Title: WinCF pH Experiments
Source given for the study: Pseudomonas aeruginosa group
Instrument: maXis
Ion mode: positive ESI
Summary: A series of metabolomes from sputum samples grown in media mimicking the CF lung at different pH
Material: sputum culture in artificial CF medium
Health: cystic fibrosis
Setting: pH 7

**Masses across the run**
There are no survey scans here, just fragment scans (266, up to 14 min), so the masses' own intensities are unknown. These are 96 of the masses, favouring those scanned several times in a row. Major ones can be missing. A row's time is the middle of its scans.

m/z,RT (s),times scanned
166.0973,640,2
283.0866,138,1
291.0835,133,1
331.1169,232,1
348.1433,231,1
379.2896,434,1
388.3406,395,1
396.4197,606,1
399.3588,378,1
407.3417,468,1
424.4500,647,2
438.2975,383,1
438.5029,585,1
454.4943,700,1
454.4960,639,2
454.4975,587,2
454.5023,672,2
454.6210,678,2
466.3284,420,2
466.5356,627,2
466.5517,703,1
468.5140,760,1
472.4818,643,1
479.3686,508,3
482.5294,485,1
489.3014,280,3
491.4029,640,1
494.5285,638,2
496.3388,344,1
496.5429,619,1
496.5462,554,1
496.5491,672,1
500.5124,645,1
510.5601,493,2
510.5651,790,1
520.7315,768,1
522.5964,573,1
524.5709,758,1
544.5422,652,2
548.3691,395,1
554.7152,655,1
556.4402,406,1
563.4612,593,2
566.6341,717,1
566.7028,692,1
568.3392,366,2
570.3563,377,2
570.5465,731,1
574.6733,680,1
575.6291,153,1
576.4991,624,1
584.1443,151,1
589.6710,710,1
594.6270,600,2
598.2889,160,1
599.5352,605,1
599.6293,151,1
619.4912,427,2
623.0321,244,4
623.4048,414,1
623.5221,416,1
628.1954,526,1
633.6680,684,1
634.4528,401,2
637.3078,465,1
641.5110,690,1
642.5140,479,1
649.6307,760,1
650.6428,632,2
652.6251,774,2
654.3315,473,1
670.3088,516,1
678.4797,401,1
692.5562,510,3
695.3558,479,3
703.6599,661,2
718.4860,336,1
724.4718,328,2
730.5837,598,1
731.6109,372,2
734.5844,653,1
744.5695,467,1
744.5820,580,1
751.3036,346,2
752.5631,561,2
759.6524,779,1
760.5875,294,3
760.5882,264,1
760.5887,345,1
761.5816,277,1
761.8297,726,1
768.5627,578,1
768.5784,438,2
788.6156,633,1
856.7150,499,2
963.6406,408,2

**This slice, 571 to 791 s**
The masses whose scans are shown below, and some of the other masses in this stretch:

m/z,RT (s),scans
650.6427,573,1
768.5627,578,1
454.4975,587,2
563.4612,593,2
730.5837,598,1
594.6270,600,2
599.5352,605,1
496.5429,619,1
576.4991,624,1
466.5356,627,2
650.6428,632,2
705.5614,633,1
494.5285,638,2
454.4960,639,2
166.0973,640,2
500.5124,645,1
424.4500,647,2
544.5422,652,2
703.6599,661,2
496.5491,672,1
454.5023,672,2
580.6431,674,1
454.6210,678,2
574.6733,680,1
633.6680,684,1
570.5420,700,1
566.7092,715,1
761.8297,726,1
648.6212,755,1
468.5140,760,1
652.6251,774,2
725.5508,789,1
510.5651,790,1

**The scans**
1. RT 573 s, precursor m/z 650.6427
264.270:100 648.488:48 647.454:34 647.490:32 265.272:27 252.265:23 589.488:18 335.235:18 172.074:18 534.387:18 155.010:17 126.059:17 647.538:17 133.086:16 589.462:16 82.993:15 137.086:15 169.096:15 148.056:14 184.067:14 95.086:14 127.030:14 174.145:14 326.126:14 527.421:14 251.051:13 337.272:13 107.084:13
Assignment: Ion formula probably C42H84NO3+. Much of the strong signal is not assigned to this ion.

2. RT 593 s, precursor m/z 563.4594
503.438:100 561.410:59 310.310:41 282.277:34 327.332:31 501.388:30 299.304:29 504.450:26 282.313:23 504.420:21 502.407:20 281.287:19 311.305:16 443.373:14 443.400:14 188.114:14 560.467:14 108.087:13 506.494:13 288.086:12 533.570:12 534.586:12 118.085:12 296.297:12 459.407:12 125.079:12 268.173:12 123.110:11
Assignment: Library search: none. Formula: undetermined. Neutral losses: C2H4O2 to 503.438. By mass alone: 118.085 C5H12NO2+.

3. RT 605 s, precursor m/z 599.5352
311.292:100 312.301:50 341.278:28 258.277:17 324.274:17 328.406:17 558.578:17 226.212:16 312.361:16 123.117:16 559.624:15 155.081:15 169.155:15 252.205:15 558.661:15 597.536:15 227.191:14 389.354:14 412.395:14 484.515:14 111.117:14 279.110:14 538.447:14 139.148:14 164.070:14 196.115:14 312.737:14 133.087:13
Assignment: Ion formula probably C35H71N2O5+.

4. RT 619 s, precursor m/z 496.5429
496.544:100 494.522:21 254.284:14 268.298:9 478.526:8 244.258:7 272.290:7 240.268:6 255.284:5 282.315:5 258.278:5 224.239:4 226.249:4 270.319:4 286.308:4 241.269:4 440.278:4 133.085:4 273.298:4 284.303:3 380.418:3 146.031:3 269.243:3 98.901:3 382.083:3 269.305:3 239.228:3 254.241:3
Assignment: Ion formula probably C33H70NO+. This scan alone may not settle the call.

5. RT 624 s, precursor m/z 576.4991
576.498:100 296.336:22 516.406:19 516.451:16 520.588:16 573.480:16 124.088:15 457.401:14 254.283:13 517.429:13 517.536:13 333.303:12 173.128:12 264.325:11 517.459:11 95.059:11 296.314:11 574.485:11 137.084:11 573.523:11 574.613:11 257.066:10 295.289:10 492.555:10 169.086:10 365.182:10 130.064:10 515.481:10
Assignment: Ion formula probably C34H67NNaO4+. Another ion of the same compound would help confirm this.

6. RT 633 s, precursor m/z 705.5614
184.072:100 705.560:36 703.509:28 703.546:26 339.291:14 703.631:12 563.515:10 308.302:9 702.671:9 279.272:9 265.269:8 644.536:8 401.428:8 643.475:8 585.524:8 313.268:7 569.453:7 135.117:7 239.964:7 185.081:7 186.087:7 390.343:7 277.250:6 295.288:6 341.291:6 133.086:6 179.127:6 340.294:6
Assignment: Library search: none. Formula: undetermined. By mass alone: 135.117 C10H15+, 133.086 C6H13O3+.

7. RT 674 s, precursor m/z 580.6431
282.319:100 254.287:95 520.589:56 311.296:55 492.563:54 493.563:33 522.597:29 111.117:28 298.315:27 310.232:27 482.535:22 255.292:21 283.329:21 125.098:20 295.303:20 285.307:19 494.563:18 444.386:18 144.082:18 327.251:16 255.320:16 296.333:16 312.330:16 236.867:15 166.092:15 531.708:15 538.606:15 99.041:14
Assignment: Ion formula probably C39H82NO+. This scan alone may not settle the call. Much of the strong signal is not assigned to this ion.

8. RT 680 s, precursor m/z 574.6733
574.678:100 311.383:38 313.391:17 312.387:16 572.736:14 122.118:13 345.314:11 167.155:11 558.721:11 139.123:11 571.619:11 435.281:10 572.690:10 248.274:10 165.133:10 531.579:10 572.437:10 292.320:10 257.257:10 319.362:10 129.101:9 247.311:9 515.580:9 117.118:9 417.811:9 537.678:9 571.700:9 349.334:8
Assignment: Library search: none. Formula: undetermined. By mass alone: 167.155 C10H19N2+, 139.123 C8H15N2+.

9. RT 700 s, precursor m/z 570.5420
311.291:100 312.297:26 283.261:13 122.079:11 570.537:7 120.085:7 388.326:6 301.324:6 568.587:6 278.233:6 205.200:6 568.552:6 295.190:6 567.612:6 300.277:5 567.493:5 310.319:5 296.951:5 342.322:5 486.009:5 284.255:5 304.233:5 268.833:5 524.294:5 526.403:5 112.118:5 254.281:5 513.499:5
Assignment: Ion formula probably C35H72NO4+. This scan alone may not settle the call. Much of the strong signal is not assigned to this ion.

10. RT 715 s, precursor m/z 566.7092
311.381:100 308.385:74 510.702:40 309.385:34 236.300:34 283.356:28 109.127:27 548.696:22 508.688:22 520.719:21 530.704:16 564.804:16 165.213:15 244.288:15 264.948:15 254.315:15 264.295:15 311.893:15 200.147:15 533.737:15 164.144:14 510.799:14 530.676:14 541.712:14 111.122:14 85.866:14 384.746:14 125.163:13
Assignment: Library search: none. Formula: undetermined. Neutral losses: H2O to 548.696. By mass alone: 164.144 C11H18N+.

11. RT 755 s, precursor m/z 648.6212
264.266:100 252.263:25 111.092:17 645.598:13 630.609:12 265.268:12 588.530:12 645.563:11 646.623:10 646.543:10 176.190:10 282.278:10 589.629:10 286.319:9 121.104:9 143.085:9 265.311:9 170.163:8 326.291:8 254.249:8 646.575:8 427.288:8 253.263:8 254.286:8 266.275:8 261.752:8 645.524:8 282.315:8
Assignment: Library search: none. Formula: undetermined. Neutral losses: H2O to 630.609. By mass alone: 143.085 C11H11+, 111.092 C6H11N2+.

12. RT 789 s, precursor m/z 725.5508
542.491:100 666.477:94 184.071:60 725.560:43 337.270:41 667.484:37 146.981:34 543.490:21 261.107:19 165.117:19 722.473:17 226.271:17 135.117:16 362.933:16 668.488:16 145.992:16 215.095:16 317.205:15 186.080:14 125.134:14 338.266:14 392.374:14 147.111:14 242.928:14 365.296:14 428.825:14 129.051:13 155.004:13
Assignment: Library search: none. Formula: undetermined. Neutral losses: C3H9N to 666.477. By mass alone: 135.117 C10H15+.

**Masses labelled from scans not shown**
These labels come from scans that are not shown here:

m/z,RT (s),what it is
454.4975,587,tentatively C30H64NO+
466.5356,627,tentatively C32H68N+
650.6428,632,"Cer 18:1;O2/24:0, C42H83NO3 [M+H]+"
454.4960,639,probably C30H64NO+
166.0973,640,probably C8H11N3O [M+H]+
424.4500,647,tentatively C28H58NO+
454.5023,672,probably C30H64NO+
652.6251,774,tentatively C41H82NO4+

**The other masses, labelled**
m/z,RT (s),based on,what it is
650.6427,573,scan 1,tentatively C42H84NO3+ (the spectrum may be mixed)
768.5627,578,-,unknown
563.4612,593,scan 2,unknown
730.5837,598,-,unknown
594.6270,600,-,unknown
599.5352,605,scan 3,tentatively C35H71N2O5+
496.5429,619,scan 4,tentatively C33H70NO+
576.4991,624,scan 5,tentatively C34H67NNaO4+
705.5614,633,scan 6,unknown
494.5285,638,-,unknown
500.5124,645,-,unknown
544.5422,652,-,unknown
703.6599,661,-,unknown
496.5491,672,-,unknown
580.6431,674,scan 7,tentatively C39H82NO+ (the spectrum may be mixed)
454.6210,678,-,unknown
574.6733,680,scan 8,unknown
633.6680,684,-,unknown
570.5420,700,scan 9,tentatively C35H72NO4+ (the spectrum may be mixed)
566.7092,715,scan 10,unknown
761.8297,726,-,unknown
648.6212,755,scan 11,unknown
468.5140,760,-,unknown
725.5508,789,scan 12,unknown
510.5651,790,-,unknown